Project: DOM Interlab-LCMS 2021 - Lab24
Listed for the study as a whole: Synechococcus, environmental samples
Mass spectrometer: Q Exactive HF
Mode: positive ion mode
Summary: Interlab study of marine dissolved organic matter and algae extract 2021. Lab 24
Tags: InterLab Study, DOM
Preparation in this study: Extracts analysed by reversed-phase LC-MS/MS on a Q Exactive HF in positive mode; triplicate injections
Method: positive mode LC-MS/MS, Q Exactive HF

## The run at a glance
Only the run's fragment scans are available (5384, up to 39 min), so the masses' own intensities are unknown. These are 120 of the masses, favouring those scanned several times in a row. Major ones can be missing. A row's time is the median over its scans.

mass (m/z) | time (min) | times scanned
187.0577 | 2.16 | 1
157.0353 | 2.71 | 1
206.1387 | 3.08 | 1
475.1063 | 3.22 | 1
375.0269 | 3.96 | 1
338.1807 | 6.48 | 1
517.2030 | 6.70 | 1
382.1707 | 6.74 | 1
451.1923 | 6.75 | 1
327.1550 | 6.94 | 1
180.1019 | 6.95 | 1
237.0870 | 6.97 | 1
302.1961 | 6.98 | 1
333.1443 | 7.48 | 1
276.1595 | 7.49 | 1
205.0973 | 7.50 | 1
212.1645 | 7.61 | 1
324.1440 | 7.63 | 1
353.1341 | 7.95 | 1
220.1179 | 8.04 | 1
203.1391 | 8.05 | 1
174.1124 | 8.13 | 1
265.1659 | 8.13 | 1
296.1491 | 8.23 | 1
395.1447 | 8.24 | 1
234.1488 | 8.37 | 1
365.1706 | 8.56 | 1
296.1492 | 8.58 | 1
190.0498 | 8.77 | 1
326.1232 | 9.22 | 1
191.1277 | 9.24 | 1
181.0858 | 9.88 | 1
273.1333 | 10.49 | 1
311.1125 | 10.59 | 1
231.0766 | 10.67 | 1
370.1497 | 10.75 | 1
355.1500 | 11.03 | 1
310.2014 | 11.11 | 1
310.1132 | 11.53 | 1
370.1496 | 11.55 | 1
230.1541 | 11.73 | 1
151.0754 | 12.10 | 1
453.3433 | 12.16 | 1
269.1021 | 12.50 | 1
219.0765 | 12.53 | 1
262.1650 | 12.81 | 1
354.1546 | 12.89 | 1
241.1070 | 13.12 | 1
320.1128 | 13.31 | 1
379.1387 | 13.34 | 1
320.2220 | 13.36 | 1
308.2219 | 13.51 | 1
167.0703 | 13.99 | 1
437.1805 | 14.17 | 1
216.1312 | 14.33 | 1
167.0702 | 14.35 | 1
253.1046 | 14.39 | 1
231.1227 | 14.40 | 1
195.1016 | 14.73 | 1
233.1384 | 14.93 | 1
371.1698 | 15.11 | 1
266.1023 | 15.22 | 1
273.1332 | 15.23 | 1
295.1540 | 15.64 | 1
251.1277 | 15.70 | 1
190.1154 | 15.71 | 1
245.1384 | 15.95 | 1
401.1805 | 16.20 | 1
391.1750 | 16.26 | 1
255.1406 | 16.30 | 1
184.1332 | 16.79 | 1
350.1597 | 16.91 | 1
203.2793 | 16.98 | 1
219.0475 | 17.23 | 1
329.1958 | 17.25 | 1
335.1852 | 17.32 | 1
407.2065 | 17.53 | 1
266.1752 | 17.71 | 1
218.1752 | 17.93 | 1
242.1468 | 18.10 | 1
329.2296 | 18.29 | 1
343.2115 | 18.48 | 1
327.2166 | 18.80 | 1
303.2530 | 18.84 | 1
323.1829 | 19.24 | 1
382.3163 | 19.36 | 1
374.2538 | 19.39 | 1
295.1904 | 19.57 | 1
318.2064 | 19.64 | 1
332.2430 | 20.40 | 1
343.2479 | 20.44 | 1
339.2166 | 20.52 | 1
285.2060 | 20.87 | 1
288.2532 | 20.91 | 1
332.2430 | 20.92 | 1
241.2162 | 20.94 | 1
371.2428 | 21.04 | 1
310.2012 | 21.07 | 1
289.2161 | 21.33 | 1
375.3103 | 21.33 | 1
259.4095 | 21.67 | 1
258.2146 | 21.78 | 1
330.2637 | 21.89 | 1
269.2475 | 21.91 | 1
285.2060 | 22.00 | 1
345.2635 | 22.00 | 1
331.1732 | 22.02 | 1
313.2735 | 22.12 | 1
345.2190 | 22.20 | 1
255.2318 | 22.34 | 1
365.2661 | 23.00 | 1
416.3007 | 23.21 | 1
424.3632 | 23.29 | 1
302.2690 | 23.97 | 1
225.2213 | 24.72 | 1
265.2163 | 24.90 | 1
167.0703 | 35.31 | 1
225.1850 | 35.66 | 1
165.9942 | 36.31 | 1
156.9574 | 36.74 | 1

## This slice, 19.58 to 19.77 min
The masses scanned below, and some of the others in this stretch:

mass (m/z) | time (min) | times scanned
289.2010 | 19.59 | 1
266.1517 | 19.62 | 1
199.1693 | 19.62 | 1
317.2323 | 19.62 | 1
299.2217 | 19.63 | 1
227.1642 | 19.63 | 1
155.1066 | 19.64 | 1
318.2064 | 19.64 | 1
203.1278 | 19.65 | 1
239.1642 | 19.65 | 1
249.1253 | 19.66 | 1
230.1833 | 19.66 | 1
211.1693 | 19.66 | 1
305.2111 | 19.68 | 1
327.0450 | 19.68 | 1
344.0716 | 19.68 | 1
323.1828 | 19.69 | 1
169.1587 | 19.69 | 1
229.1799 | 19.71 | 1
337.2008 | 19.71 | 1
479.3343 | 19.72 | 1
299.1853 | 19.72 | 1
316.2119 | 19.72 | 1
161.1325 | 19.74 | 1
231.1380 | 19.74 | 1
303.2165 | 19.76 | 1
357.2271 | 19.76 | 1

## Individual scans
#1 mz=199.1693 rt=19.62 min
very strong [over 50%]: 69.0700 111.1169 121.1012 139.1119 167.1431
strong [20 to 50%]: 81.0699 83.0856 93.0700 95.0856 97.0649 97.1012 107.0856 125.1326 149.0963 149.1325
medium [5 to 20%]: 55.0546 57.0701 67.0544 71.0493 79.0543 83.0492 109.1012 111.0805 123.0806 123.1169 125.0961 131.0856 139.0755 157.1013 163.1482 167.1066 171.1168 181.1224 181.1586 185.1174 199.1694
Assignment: The ion is C12H23O2+.
Peak formulas, by exact mass: 55.0546 = C4H7+ | 57.0701 = C4H9+ | 67.0544 = C5H7+ | 69.0700 = C5H9+ | 71.0493 = C4H7O+ | 79.0543 = C6H7+ | 81.0699 = C6H9+ | 83.0492 = C5H7O+ | 83.0856 = C6H11+ | 93.0700 = C7H9+ | 95.0856 = C7H11+ | 97.0649 = C6H9O+ | 97.1012 = C7H13+ | 107.0856 = C8H11+ | 109.1012 = C8H13+ | 111.0805 = C7H11O+ | 111.1169 = C8H15+ | 121.1012 = C9H13+ | 123.1169 = C9H15+ | 125.0961 = C8H13O+ | 125.1326 = C9H17+ | 139.1119 = C9H15O+ | 149.1325 = C11H17+ | 163.1482 = C12H19+ | 167.1431 = C11H19O+ | 181.1586 = C12H21O+ | 199.1694 = C12H23O2+ (precursor)

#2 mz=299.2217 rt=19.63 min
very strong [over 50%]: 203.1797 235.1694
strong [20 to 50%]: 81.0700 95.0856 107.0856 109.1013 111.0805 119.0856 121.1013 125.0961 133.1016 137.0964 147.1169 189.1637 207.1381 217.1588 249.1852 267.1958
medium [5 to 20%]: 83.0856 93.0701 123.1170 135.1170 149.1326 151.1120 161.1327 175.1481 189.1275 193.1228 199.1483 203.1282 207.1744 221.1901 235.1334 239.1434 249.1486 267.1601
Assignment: Ion C17H31O4+, likely [M+H]+ of C17H30O4; structure open.
Peak formulas, by exact mass: 81.0700 = C6H9+ | 83.0856 = C6H11+ | 93.0701 = C7H9+ | 95.0856 = C7H11+ | 107.0856 = C8H11+ | 109.1013 = C8H13+ | 111.0805 = C7H11O+ | 119.0856 = C9H11+ | 121.1013 = C9H13+ | 123.1170 = C9H15+ | 125.0961 = C8H13O+ | 133.1016 = C10H13+ | 135.1170 = C10H15+ | 137.0964 = C9H13O+ | 147.1169 = C11H15+ | 149.1326 = C11H17+ | 151.1120 = C10H15O+ | 161.1327 = C12H17+ | 189.1637 = C14H21+ | 199.1483 = C15H19+ | 203.1282 = C10H19O4+ | 203.1797 = C15H23+ | 207.1744 = C14H23O+ | 217.1588 = C15H21O+ | 221.1901 = C15H25O+ | 235.1694 = C15H23O2+ | 249.1852 = C16H25O2+ | 267.1958 = C16H27O3+

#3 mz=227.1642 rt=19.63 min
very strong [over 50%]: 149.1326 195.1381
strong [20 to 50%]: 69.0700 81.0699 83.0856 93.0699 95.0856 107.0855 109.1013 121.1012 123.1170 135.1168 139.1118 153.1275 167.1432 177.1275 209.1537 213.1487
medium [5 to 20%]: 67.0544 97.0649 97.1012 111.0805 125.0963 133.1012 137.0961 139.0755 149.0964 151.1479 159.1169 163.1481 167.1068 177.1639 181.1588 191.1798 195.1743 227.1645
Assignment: Level 3: related to the [M+H]+ ion of Methyl jasmonate, CCC=CCC1C(=O)CCC1CC(=O)OC, with +H2 (+2.0157 Da). Ion C13H23O3+, neutral C13H22O3. Reads as two more hydrogens (a reduced form). The formula is firmer than the structure.
Peak formulas, by exact mass: 67.0544 = C5H7+ | 69.0700 = C5H9+ | 81.0699 = C6H9+ | 83.0856 = C6H11+ | 93.0699 = C7H9+ | 95.0856 = C7H11+ | 97.0649 = C6H9O+ | 97.1012 = C7H13+ | 107.0855 = C8H11+ | 109.1013 = C8H13+ | 111.0805 = C7H11O+ | 121.1012 = C9H13+ | 123.1170 = C9H15+ | 125.0963 = C8H13O+ | 133.1012 = C10H13+ | 135.1168 = C10H15+ | 139.0755 = C8H11O2+ | 149.0964 = C10H13O+ | 149.1326 = C11H17+ | 151.1479 = C11H19+ | 153.1275 = C10H17O+ | 163.1481 = C12H19+ | 167.1068 = C10H15O2+ | 167.1432 = C11H19O+ | 177.1275 = C12H17O+ | 195.1381 = C12H19O2+ | 209.1537 = C13H21O2+ | 227.1645 = C13H23O3+ (precursor)

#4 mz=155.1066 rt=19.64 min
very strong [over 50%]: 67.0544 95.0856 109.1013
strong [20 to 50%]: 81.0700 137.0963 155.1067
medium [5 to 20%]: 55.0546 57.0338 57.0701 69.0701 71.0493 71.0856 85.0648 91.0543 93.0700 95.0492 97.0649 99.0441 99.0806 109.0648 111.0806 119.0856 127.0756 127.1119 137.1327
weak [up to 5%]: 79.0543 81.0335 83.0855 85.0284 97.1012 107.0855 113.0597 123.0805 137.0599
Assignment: Ion C9H15O2+, likely [M+H]+ of C9H14O2; structure open.
Possible structures for C9H14O2 [M+H]+ (probability): 0.18 5-pent-1-enyloxolan-2-one, CCCC=CC1CCC(=O)O1 | 0.82 something else
Peak formulas, by exact mass: 55.0546 = C4H7+ | 57.0338 = C3H5O+ | 57.0701 = C4H9+ | 67.0544 = C5H7+ | 69.0701 = C5H9+ | 71.0493 = C4H7O+ | 71.0856 = C5H11+ | 79.0543 = C6H7+ | 81.0700 = C6H9+ | 85.0648 = C5H9O+ | 91.0543 = C7H7+ | 93.0700 = C7H9+ | 95.0492 = C6H7O+ | 95.0856 = C7H11+ | 97.0649 = C6H9O+ | 97.1012 = C7H13+ | 99.0441 = C5H7O2+ | 99.0806 = C6H11O+ | 109.0648 = C7H9O+ | 109.1013 = C8H13+ | 111.0806 = C7H11O+ | 113.0597 = C6H9O2+ | 119.0856 = C9H11+ | 127.0756 = C7H11O2+ | 127.1119 = C8H15O+ | 137.0963 = C9H13O+ | 155.1067 = C9H15O2+ (precursor)

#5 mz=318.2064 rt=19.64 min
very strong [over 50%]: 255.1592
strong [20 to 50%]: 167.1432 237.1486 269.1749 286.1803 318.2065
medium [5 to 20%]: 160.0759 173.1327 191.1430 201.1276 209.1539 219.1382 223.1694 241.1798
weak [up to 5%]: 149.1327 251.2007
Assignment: Best ion formula, uncertain: C19H28NO3+.

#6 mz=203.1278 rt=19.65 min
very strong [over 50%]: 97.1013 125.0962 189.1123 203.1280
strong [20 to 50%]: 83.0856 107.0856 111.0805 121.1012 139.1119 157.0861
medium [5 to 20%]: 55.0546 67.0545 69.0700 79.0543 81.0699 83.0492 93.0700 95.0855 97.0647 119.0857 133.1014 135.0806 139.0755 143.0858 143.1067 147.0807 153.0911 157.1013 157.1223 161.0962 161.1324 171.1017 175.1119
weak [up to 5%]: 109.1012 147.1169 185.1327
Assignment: The ion is C10H19O4+.
Peak formulas, by exact mass: 55.0546 = C4H7+ | 67.0545 = C5H7+ | 69.0700 = C5H9+ | 79.0543 = C6H7+ | 81.0699 = C6H9+ | 83.0492 = C5H7O+ | 83.0856 = C6H11+ | 93.0700 = C7H9+ | 95.0855 = C7H11+ | 97.0647 = C6H9O+ | 97.1013 = C7H13+ | 107.0856 = C8H11+ | 109.1012 = C8H13+ | 111.0805 = C7H11O+ | 119.0857 = C9H11+ | 121.1012 = C9H13+ | 125.0962 = C8H13O+ | 135.0806 = C9H11O+ | 139.0755 = C8H11O2+ | 139.1119 = C9H15O+ | 143.1067 = C8H15O2+ | 153.0911 = C9H13O2+ | 157.0861 = C8H13O3+ | 157.1223 = C9H17O2+ | 171.1017 = C9H15O3+ | 189.1123 = C9H17O4+ | 203.1280 = C10H19O4+ (precursor)

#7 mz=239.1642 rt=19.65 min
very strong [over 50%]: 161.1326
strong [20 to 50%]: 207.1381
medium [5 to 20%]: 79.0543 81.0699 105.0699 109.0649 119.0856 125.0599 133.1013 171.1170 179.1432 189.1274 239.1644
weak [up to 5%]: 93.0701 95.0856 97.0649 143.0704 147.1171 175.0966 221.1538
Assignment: The ion is C14H23O3+.
Peak formulas, by exact mass: 79.0543 = C6H7+ | 81.0699 = C6H9+ | 95.0856 = C7H11+ | 105.0699 = C8H9+ | 109.0649 = C7H9O+ | 119.0856 = C9H11+ | 125.0599 = C7H9O2+ | 133.1013 = C10H13+ | 161.1326 = C12H17+ | 171.1170 = C13H15+ | 179.1432 = C12H19O+ | 189.1274 = C13H17O+ | 207.1381 = C13H19O2+ | 239.1644 = C14H23O3+ (precursor)

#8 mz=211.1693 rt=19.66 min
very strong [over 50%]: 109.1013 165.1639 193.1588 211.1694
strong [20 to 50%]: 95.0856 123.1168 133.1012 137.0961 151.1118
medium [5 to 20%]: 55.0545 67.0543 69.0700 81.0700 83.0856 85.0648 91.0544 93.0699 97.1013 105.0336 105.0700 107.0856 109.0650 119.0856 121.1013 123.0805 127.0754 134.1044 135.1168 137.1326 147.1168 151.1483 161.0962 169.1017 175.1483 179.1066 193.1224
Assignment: The ion is C13H23O2+.
Peak formulas, by exact mass: 55.0545 = C4H7+ | 67.0543 = C5H7+ | 69.0700 = C5H9+ | 81.0700 = C6H9+ | 83.0856 = C6H11+ | 85.0648 = C5H9O+ | 91.0544 = C7H7+ | 93.0699 = C7H9+ | 95.0856 = C7H11+ | 97.1013 = C7H13+ | 105.0700 = C8H9+ | 107.0856 = C8H11+ | 109.0650 = C7H9O+ | 109.1013 = C8H13+ | 121.1013 = C9H13+ | 123.0805 = C8H11O+ | 123.1168 = C9H15+ | 127.0754 = C7H11O2+ | 133.1012 = C10H13+ | 135.1168 = C10H15+ | 137.0961 = C9H13O+ | 137.1326 = C10H17+ | 147.1168 = C11H15+ | 151.1118 = C10H15O+ | 151.1483 = C11H19+ | 165.1639 = C12H21+ | 175.1483 = C13H19+ | 193.1588 = C13H21O+ | 211.1694 = C13H23O2+ (precursor)

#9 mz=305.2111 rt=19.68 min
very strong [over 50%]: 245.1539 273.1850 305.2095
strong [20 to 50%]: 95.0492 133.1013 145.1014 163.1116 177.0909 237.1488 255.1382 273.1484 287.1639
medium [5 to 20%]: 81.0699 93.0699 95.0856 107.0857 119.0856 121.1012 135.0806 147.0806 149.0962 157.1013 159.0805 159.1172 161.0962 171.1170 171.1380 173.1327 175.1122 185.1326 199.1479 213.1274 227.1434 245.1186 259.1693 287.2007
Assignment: Mass differences fit H2O to 287.2007, CH4O to 273.1850, C2H6O to 259.1693, C5H8 to 237.1488. By mass alone: 173.1327 C13H17+, 171.1380 C10H19O2+, 171.1170 C13H15+, 163.1116 C11H15O+, 159.1172 C12H15+, 157.1013 C12H13+, 149.0962 C10H13O+, 145.1014 C11H13+, 135.0806 C9H11O+, 133.1013 C10H13+, 121.1012 C9H13+, 119.0856 C9H11+, 107.0857 C8H11+, 95.0856 C7H11+, 95.0492 C6H7O+, 93.0699 C7H9+, 81.0699 C6H9+.

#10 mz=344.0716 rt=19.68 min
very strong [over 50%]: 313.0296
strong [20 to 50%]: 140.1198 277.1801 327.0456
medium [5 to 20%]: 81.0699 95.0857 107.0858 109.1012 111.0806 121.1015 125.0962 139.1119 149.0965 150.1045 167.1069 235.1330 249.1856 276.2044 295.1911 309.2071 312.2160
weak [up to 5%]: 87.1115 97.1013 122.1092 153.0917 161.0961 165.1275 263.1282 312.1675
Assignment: Mass differences fit NH3 to 327.0456, CH5N to 313.0296. By mass alone: 139.1119 C9H15O+, 125.0962 C8H13O+, 121.1015 C9H13+, 111.0806 C7H11O+, 109.1012 C8H13+, 107.0858 C8H11+, 95.0857 C7H11+, 81.0699 C6H9+. Tentative formulas, best first: C15H19ClNO4S+, score 0.22.

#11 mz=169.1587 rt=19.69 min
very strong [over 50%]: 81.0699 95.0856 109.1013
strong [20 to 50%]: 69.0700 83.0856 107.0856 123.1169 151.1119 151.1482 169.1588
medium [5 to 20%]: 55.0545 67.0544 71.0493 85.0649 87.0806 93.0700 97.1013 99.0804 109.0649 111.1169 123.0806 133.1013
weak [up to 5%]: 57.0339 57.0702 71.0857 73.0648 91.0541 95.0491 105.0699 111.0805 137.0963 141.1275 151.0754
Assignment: Ion C11H21O+, likely [M+H]+ of C11H20O; structure open.
Possible structures for C11H20O [M+H]+ (probability): 0.05 4,8-Dimethylnona-3,7-dien-2-ol, CC(C)=CCCC(C)=CC(C)O | 0.05 5,7-dimethylnon-5-en-2-one, CCC(C)C=C(C)CCC(C)=O | 0.05 6,8-dimethylnon-5-en-2-one, CC(=O)CCC=C(C)CC(C)C | 0.05 5-methyldec-5-en-2-one, CCCCC=C(C)CCC(C)=O | 0.80 something else
Peak formulas, by exact mass: 55.0545 = C4H7+ | 57.0702 = C4H9+ | 67.0544 = C5H7+ | 69.0700 = C5H9+ | 71.0493 = C4H7O+ | 81.0699 = C6H9+ | 83.0856 = C6H11+ | 85.0649 = C5H9O+ | 87.0806 = C5H11O+ | 95.0856 = C7H11+ | 97.1013 = C7H13+ | 99.0804 = C6H11O+ | 107.0856 = C8H11+ | 109.1013 = C8H13+ | 111.1169 = C8H15+ | 123.1169 = C9H15+ | 151.1482 = C11H19+ | 169.1588 = C11H21O+ (precursor)

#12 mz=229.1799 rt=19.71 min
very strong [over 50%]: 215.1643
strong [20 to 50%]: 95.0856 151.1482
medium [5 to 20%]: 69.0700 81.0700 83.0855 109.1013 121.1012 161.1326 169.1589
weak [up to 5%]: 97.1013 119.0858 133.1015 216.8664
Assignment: The ion is C13H25O3+. Class: Fatty Acyls.
Peak formulas, by exact mass: 69.0700 = C5H9+ | 81.0700 = C6H9+ | 83.0855 = C6H11+ | 95.0856 = C7H11+ | 109.1013 = C8H13+ | 121.1012 = C9H13+ | 151.1482 = C11H19+ | 161.1326 = C12H17+ | 169.1589 = C11H21O+ | 215.1643 = C12H23O3+

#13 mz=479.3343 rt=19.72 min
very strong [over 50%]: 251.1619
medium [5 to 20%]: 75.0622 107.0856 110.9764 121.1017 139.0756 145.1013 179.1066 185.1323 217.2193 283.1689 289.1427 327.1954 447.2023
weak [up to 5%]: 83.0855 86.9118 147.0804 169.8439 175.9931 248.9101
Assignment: Ion C26H48NaO6+, likely [2M+Na]+ of C13H24O3; structure open. Another ion of the same compound would help confirm this.
Peak formulas, by exact mass: 83.0855 = C6H11+ | 107.0856 = C8H11+ | 121.1017 = C9H13+ | 139.0756 = C8H11O2+ | 145.1013 = C11H13+ | 147.0804 = C10H11O+ | 179.1066 = C11H15O2+ | 185.1323 = C14H17+ | 251.1619 = C13H24NaO3+

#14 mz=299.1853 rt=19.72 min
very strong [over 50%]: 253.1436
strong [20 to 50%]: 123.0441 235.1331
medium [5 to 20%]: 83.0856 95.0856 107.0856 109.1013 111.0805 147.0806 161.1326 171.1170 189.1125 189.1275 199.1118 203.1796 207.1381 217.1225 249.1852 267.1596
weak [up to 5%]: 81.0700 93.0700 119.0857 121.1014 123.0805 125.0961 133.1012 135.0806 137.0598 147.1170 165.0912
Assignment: The ion is C16H27O5+.
Peak formulas, by exact mass: 83.0856 = C6H11+ | 95.0856 = C7H11+ | 107.0856 = C8H11+ | 109.1013 = C8H13+ | 111.0805 = C7H11O+ | 119.0857 = C9H11+ | 123.0441 = C7H7O2+ | 125.0961 = C8H13O+ | 147.0806 = C10H11O+ | 161.1326 = C12H17+ | 171.1170 = C13H15+ | 189.1125 = C9H17O4+ | 189.1275 = C13H17O+ | 199.1118 = C14H15O+ | 203.1796 = C15H23+ | 207.1381 = C13H19O2+ | 217.1225 = C14H17O2+ | 235.1331 = C14H19O3+ | 253.1436 = C14H21O4+ | 267.1596 = C15H23O4+

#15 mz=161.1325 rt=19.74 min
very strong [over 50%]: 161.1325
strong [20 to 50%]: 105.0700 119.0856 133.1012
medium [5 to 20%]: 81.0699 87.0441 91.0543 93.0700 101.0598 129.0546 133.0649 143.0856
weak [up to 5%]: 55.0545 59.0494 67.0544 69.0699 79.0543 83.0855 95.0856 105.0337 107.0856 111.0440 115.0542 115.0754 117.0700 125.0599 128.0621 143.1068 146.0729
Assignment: The ion is C12H17+.
Possible structures for C12H18O [M+H-H2O]+ (probability): 0.12 Propofol, CC(C)c1cccc(C(C)C)c1O | 0.04 p-Hydroxydiisopropylbenzene, CC(C)c1ccc(C(C)(C)O)cc1 | 0.84 something else
Peak formulas, by exact mass: 55.0545 = C4H7+ | 67.0544 = C5H7+ | 69.0699 = C5H9+ | 79.0543 = C6H7+ | 81.0699 = C6H9+ | 83.0855 = C6H11+ | 91.0543 = C7H7+ | 93.0700 = C7H9+ | 95.0856 = C7H11+ | 105.0700 = C8H9+ | 107.0856 = C8H11+ | 117.0700 = C9H9+ | 119.0856 = C9H11+ | 133.1012 = C10H13+ | 161.1325 = C12H17+ (precursor)

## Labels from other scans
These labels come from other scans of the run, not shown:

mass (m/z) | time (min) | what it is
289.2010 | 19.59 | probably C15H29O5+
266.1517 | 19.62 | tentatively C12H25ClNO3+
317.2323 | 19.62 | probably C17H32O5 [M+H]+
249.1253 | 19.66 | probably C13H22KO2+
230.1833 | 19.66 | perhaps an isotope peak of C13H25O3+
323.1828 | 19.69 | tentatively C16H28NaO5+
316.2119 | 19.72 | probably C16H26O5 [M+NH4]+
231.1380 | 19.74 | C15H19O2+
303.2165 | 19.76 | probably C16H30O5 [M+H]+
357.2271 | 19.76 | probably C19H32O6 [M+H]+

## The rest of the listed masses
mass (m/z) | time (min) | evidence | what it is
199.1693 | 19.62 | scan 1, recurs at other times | C12H23O2+ (perhaps background, or a peak's tail)
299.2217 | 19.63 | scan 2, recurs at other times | probably C17H30O4 [M+H]+ (perhaps background, or a peak's tail)
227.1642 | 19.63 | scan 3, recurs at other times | probably C13H22O3 [M+H]+ (perhaps background, or a peak's tail)
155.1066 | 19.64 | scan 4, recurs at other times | probably C9H14O2 [M+H]+ (perhaps background, or a peak's tail)
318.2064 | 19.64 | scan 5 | tentatively C19H28NO3+
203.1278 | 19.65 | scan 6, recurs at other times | C10H19O4+ (perhaps background, or a peak's tail)
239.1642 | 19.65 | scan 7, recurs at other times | C14H23O3+ (perhaps background, or a peak's tail)
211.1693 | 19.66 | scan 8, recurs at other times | C13H23O2+ (perhaps background, or a peak's tail)
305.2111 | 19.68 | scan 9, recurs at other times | unassigned (perhaps background, or a peak's tail)
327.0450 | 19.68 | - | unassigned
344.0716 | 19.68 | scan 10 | unassigned
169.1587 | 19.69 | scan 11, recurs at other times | probably C11H20O [M+H]+ (perhaps background, or a peak's tail)
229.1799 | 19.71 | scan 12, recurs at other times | C13H25O3+ (perhaps background, or a peak's tail)
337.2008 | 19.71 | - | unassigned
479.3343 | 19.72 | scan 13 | probably C13H24O3 [2M+Na]+
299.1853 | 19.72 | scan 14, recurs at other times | C16H27O5+ (perhaps background, or a peak's tail)
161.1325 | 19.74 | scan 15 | C12H17+